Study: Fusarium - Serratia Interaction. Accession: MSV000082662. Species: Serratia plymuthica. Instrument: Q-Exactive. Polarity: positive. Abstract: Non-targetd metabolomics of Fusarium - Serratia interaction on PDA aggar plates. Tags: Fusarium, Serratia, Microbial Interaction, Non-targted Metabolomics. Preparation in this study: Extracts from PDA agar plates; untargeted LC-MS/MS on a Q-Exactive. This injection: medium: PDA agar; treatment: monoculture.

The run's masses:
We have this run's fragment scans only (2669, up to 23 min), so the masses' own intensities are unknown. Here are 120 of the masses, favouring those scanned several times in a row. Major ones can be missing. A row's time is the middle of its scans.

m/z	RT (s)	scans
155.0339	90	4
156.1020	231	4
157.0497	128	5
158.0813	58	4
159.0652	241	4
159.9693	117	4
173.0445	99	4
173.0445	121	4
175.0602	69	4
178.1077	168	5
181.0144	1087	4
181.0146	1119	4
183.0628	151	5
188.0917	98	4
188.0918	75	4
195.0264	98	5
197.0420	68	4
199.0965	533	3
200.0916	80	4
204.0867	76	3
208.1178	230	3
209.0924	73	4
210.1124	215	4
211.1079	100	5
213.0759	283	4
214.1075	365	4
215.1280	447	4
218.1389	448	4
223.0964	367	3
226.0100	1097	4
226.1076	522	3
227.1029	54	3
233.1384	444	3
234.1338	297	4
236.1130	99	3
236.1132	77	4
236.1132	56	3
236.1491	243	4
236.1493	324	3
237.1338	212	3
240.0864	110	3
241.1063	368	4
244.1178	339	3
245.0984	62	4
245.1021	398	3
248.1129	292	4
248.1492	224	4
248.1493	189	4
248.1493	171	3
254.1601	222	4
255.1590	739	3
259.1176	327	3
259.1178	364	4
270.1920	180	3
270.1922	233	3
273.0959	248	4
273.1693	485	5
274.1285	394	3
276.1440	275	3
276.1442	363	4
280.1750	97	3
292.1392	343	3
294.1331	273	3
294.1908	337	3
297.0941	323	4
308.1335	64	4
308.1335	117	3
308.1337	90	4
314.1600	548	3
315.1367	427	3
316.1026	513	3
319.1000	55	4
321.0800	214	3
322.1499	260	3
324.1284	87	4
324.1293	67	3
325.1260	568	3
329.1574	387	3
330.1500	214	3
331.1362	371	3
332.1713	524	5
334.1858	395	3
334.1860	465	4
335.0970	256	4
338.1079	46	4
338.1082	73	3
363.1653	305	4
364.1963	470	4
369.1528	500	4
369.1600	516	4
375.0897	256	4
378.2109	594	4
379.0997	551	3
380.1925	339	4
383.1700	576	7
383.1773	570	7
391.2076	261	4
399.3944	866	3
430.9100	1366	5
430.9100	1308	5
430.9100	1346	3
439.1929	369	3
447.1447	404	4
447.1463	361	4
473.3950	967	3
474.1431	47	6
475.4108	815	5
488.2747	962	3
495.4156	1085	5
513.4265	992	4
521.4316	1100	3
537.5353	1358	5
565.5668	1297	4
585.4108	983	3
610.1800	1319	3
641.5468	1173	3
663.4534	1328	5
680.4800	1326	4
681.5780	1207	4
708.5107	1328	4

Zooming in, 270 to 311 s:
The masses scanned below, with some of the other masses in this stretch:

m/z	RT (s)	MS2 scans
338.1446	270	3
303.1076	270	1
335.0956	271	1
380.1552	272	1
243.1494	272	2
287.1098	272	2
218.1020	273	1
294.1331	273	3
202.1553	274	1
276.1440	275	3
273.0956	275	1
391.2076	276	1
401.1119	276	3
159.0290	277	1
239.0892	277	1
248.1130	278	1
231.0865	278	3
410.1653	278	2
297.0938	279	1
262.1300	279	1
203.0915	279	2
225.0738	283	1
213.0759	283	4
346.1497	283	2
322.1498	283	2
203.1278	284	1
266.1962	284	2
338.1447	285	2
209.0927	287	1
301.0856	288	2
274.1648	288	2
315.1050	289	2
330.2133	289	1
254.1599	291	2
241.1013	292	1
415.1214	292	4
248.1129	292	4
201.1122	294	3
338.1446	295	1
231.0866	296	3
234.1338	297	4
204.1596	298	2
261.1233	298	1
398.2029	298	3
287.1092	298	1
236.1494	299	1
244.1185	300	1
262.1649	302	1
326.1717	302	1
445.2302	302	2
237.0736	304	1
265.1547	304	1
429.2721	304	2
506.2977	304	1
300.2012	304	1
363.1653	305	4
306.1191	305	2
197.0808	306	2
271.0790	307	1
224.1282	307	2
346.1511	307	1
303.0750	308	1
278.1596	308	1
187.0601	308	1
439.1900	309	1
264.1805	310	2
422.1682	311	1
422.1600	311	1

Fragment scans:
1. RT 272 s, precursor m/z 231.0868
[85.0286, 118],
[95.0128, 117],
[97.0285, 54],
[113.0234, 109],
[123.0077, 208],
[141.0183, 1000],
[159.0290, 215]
Peaks explained: 159.0290 C6H7O5+, 141.0183 C6H5O4+, 85.0286 C4H5O2+. Ion formula C10H15O6+; adduct and structure open.

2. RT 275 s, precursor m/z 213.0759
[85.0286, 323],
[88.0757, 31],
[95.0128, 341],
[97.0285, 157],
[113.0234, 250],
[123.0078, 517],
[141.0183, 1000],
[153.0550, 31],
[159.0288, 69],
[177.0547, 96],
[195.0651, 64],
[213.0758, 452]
Peaks explained: 141.0183 C6H5O4+, 95.0128 C5H3O2+. Ion formula C10H13O5+; adduct and structure open.

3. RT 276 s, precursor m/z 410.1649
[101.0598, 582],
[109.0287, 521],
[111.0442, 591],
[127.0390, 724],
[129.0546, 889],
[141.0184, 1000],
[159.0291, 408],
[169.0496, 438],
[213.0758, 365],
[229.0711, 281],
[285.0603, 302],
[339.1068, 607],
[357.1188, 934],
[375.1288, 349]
Ion C16H28NO11+, likely [M+NH4]+ of C16H24O11; structure open.

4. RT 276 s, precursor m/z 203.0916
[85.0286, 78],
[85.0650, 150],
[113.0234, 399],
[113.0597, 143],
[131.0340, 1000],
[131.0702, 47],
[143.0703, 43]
Assigned ions: 131.0340 C5H7O4+, 113.0234 C5H5O3+, 85.0650 C5H9O+. Ion formula C9H15O5+; adduct and structure open.

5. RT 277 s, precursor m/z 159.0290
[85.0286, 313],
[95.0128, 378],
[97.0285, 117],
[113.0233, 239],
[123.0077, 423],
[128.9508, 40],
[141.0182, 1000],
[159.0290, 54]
Fragments: 141.0182 C6H5O4+, 95.0128 C5H3O2+, 85.0286 C4H5O2+. Ion formula C6H7O5+; adduct and structure open.

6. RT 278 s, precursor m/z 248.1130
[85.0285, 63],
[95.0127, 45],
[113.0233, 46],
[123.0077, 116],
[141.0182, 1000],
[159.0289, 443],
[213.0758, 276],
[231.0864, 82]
Losses from the precursor: H2O + NH3 to 213.0758. Ion C10H18NO6+, likely [M+NH4]+ of C10H14O6; structure open. Some main peaks are unassigned, so the spectrum may be mixed.

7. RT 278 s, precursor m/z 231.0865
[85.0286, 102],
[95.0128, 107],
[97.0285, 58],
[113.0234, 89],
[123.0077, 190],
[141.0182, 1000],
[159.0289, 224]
Elutes with scan 6, and together they fit one molecule, C10H14O6, as [M+NH4]+ there and [M+H]+ here. So this ion is probably C10H15O6+.

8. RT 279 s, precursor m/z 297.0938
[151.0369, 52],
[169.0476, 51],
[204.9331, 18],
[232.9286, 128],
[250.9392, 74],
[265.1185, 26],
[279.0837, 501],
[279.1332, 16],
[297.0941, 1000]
Losses from the precursor: H2O to 279.0837, C6H10O4 to 151.0369. Assigned product ions: 279.0837 C12H16NaO6+, 169.0476 C6H10NaO4+, 151.0369 C6H8NaO3+. Ion C12H18NaO7+, likely [M+Na]+ of C12H18O7; structure open.

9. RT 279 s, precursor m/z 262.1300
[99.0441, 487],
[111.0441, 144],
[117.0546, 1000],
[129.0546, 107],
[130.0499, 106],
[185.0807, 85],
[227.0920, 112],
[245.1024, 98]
Losses from the precursor: H2O + NH3 to 227.0920. Fragments: 227.0920 C11H15O5+, 117.0546 C5H9O3+, 111.0441 C6H7O2+, 99.0441 C5H7O2+. Tentative composition C11H20NO6+.

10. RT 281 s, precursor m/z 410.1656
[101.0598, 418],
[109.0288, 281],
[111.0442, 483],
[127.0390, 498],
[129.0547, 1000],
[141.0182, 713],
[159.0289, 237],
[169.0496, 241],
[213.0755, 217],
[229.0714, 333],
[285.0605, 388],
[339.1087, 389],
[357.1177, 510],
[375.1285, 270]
Losses from the precursor: H2O + NH3 to 375.1285. Assigned ions: 357.1177 C16H21O9+, 141.0182 C6H5O4+, 129.0547 C6H9O3+, 127.0390 C6H7O3+, 111.0442 C6H7O2+, 101.0598 C5H9O2+. Ion C16H28NO11+, likely [M+NH4]+ of C16H24O11; structure open.

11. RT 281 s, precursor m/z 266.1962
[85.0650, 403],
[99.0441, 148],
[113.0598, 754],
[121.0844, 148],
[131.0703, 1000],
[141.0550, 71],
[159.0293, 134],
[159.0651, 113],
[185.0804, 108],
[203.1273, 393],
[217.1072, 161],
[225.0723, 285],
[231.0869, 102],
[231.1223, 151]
Fragment formulas: 203.1273 C10H19O4+, 141.0550 C7H9O3+, 131.0703 C6H11O3+, 113.0598 C6H9O2+, 99.0441 C5H7O2+, 85.0650 C5H9O+. Ion C12H28NO5+, likely [M+NH4]+ of C12H24O5; structure open.

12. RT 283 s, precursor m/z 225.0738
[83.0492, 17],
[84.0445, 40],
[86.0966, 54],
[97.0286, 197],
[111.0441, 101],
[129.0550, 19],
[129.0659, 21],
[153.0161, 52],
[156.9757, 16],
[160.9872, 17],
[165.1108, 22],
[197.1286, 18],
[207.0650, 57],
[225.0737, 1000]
Low-mass fragments fit 129.0659 C5H9N2O2+, 129.0550 C6H9O3+, 111.0441 C6H7O2+, 97.0286 C5H5O2+, 84.0445 C4H6NO+. Possible markers: 84.0445 (glutamate or glutamine fragment). No confident formula. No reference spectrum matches.

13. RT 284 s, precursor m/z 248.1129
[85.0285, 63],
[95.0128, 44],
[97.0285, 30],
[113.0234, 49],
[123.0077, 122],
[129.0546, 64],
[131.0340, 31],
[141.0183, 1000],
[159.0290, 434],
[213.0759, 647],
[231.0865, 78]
Losses from the precursor: H2O + NH3 to 213.0759. Fragments: 213.0759 C10H13O5+, 159.0290 C6H7O5+. Ion C10H18NO6+, likely [M+NH4]+ of C10H14O6; structure open.
Ranked candidates for C10H14O6 [M+NH4]+: CCC1(C)OC2OC3C(O)C(=O)OC3C2O1 (0.22); CC(C)C1OCC(C2OC(=O)C(O)=C2O)O1 (0.06); 3,4-dihydroxy-2-(2-propyl-1,3-dioxolan-4-yl)-2H-furan-5-one, CCCC1OCC(C2OC(=O)C(O)=C2O)O1 (0.05); CCC1(C)OCC(C2OC(=O)C(O)=C2O)O1 (0.03); not listed (0.64)

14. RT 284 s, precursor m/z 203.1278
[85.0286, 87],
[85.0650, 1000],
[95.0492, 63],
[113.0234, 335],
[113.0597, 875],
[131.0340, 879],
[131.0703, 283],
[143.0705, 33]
Peaks explained: 131.0703 C6H11O3+, 131.0340 C5H7O4+, 113.0597 C6H9O2+, 95.0492 C6H7O+, 85.0650 C5H9O+, 85.0286 C4H5O2+. Ion formula C10H19O4+; adduct and structure open.

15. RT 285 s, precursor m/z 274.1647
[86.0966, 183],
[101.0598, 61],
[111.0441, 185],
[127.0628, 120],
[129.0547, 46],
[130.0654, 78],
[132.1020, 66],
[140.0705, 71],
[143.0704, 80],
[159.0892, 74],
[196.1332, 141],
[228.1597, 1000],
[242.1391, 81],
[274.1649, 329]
Fragments: 228.1597 C12H22NO3+, 111.0441 C6H7O2+. Ion C13H24NO5+, likely [M+H]+ of C13H23NO5; structure open. Likely class: Carboxylic acids and derivatives.

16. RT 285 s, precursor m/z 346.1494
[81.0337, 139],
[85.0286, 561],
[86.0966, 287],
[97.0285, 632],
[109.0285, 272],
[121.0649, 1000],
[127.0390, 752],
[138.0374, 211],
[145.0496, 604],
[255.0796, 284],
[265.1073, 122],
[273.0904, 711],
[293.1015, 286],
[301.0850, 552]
Ion formula C15H24NO8+; adduct and structure open. A better scan would help confirm this.

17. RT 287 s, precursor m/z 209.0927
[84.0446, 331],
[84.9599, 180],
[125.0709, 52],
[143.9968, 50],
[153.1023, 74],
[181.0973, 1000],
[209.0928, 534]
Losses from the precursor: CO to 181.0973. Assigned ions: 181.0973 C9H13N2O2+, 153.1023 C8H13N2O+, 125.0709 C6H9N2O+, 84.0446 C4H6NO+. Tentatively Cyclo(Pro-Glu), O=C(O)CCC1NC(=O)C2CCCN2C1=O or a related isomer (C10H14N2O4, [M+H-H2O]+).

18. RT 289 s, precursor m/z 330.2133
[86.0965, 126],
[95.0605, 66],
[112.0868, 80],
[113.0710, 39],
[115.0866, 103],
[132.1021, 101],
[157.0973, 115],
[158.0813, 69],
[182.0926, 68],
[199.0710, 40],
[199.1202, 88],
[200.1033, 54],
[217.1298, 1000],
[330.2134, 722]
Low-mass fragments fit 157.0973 C7H13N2O2+, 115.0866 C5H11N2O+, 112.0868 C5H10N3+, 95.0605 C5H7N2+, 86.0965 C5H12N+. Candidate ion formulas, none certain: C14H28N5O4+ 0.23. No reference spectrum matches. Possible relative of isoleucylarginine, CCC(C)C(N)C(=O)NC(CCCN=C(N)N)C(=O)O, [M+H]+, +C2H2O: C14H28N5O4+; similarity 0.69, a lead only.

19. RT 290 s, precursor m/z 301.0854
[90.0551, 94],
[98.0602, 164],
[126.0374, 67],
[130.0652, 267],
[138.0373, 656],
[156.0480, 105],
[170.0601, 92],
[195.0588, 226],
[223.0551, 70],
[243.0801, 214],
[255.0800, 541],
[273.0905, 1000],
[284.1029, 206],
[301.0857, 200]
Losses from the precursor: CO to 273.0905, CH2O2 to 255.0800. Assigned product ions: 273.0905 C11H17N2O4S+, 255.0800 C11H15N2O3S+, 138.0373 C7H8NS+. Ion C12H17N2O5S+, likely [M+H]+ of C12H16N2O5S; structure open.

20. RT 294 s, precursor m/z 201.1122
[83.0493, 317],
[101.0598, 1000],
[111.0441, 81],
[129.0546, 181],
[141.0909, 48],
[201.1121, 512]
Fragments: 129.0546 C6H9O3+, 111.0441 C6H7O2+, 101.0598 C5H9O2+, 83.0493 C5H7O+. Ion formula C10H17O4+; adduct and structure open.

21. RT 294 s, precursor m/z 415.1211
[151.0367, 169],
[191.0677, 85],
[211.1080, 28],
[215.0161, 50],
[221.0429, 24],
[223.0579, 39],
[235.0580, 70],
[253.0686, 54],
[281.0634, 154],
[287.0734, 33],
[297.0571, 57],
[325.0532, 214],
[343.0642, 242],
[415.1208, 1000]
Assigned product ions: 325.0532 C12H14NaO9+, 297.0571 C11H14NaO8+, 281.0634 C11H14NaO7+, 235.0580 C10H12NaO5+, 191.0677 C9H12NaO3+, 151.0367 C6H8NaO3+. Ion C16H24NaO11+, likely [M+Na]+ of C16H24O11; structure open.

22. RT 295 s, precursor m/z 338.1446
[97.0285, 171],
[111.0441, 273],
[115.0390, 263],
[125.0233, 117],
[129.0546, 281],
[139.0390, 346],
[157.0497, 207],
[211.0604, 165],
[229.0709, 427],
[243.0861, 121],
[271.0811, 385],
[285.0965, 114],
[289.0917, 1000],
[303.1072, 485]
Peaks explained: 303.1072 C13H19O8+, 289.0917 C12H17O8+. Ion C13H24NO9+, likely [M+NH4]+ of C13H20O9; structure open.

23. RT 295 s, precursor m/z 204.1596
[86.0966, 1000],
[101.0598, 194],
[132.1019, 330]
Fragment formulas: 132.1019 C6H14NO2+, 101.0598 C5H9O2+, 86.0966 C5H12N+. Ion C10H22NO3+, likely [M+H]+ of C10H21NO3; structure open.

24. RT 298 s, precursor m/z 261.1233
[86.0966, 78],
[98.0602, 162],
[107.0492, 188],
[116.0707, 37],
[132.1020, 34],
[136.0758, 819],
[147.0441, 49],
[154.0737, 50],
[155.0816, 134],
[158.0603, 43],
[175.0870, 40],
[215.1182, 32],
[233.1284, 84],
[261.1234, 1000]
Assigned ions: 136.0758 C8H10NO+, 107.0492 C7H7O+. Level 3: C14H16N2O3 | [M+H]+ | cyclo(tyrosyl-prolyl) or isomer | O=C1C(Cc2ccc(O)cc2)N=C(O)C2CCCN12

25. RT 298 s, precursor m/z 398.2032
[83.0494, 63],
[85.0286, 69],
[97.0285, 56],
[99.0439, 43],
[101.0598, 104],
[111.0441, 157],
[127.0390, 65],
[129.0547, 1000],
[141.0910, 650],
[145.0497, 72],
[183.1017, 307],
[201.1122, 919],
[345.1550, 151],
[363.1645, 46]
Assigned ions: 201.1122 C10H17O4+, 183.1017 C10H15O3+, 141.0910 C8H13O2+, 129.0547 C6H9O3+. Ion C16H32NO10+, likely [M+NH4]+ of C16H28O10; structure open.

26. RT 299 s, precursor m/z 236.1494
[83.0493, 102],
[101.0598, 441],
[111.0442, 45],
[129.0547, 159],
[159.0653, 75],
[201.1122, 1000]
Peaks explained: 201.1122 C10H17O4+, 159.0653 C7H11O4+, 129.0547 C6H9O3+, 111.0442 C6H7O2+, 101.0598 C5H9O2+, 83.0493 C5H7O+. Ion formula C10H22NO5+; adduct and structure open.

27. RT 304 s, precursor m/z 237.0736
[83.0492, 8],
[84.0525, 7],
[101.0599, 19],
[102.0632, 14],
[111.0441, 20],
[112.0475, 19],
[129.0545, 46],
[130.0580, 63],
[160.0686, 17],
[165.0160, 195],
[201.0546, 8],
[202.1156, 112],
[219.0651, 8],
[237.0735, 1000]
Fragments: 165.0160 C6H6NaO4+, 129.0545 C6H9O3+, 111.0441 C6H7O2+, 101.0599 C5H9O2+. Tentative composition C10H14NaO5+.

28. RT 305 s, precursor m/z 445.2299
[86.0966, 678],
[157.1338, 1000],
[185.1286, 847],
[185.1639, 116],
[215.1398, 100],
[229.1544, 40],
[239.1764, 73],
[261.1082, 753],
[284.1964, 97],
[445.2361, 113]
Fragments: 261.1082 C10H17N2O6+, 185.1286 C9H17N2O2+, 157.1338 C8H17N2O+. Tentative composition C19H33N4O8+.

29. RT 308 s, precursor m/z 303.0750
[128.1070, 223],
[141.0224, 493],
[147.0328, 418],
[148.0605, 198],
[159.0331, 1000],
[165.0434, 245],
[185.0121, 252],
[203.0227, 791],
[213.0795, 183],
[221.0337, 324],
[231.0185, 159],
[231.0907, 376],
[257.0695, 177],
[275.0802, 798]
Losses from the precursor: CO to 275.0802, CH2O2 to 257.0695, C6H10O5 to 141.0224. Low-mass fragments fit 128.1070 C7H14NO+. Candidate ion formulas, none certain: C10H15N4O5S+ 0.23. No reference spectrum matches.

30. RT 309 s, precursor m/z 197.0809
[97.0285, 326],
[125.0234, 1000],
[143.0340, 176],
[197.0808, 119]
Assigned product ions: 143.0340 C6H7O4+, 125.0234 C6H5O3+, 97.0285 C5H5O2+. Ion C10H13O4+, likely [M+H]+ of C10H12O4; structure open.

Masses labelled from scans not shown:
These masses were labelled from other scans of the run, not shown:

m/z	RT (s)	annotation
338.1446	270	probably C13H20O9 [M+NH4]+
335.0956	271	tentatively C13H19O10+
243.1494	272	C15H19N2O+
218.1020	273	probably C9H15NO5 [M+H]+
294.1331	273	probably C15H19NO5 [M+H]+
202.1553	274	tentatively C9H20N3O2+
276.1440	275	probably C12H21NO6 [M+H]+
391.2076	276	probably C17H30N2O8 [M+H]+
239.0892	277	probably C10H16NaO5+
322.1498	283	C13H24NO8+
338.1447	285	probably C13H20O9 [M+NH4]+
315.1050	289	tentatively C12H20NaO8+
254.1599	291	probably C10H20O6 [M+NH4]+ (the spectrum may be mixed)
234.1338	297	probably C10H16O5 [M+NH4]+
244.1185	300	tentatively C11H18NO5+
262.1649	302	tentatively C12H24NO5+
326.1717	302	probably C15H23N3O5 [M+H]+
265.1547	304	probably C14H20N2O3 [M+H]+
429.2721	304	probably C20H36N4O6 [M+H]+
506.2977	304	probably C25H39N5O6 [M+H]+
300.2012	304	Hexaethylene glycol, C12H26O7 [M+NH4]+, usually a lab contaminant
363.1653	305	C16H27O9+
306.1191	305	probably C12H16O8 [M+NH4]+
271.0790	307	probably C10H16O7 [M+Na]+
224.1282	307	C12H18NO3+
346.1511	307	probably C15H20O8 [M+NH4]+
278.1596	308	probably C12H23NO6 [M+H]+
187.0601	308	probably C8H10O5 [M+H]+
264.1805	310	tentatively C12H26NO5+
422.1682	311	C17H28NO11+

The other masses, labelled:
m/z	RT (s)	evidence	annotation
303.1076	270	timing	probably [M+H-H2O]+ of the molecule that gives 338.1446 (C13H20O9)
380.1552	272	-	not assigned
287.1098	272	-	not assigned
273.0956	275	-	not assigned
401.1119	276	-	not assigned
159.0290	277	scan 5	C6H7O5+
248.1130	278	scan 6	probably C10H14O6 [M+NH4]+ (the spectrum may be mixed)
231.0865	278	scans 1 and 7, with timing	probably [M+H]+ of the molecule that gives 248.1130 (C10H14O6)
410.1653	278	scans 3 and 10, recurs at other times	probably C16H24O11 [M+NH4]+ (perhaps background, or a peak's tail)
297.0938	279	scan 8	probably C12H18O7 [M+Na]+
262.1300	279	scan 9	tentatively C11H20NO6+
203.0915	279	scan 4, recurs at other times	C9H15O5+ (perhaps background, or a peak's tail)
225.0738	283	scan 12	not assigned
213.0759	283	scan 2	C10H13O5+
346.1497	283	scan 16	probably C15H24NO8+
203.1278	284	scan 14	C10H19O4+
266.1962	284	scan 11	probably C12H24O5 [M+NH4]+
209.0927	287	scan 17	tentatively Cyclo(Pro-Glu) or an isomer, C10H14N2O4 [M+H-H2O]+
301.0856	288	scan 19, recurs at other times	probably C12H16N2O5S [M+H]+ (perhaps background, or a peak's tail)
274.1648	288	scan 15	probably C13H23NO5 [M+H]+
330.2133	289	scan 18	not assigned
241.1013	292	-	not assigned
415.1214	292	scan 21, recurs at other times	probably C16H24O11 [M+Na]+ (perhaps background, or a peak's tail)
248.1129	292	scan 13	probably C10H14O6 [M+NH4]+
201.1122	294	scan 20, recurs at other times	C10H17O4+ (perhaps background, or a peak's tail)
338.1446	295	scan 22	probably C13H20O9 [M+NH4]+
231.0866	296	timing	probably [M+H]+ of the molecule that gives 248.1129 (C10H14O6)
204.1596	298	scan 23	probably C10H21NO3 [M+H]+
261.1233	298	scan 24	tentatively cyclo(tyrosyl-prolyl) or an isomer, C14H16N2O3 [M+H]+
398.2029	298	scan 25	probably C16H28O10 [M+NH4]+
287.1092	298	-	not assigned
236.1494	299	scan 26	C10H22NO5+
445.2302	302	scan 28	tentatively C19H33N4O8+
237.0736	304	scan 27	tentatively C10H14NaO5+
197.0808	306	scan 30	probably C10H12O4 [M+H]+
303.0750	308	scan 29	not assigned
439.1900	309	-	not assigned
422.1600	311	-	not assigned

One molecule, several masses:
- At 270 s, 2 masses probably come from one molecule, C13H20O9: 338.1446 [M+NH4]+ and 303.1076 [M+H-H2O]+.
- At 278 s, 2 masses probably come from one molecule, C10H14O6: 248.1130 [M+NH4]+ and 231.0865 [M+H]+.
- At 292 s, 2 masses probably come from one molecule, C10H14O6: 248.1129 [M+NH4]+ and 231.0866 [M+H]+.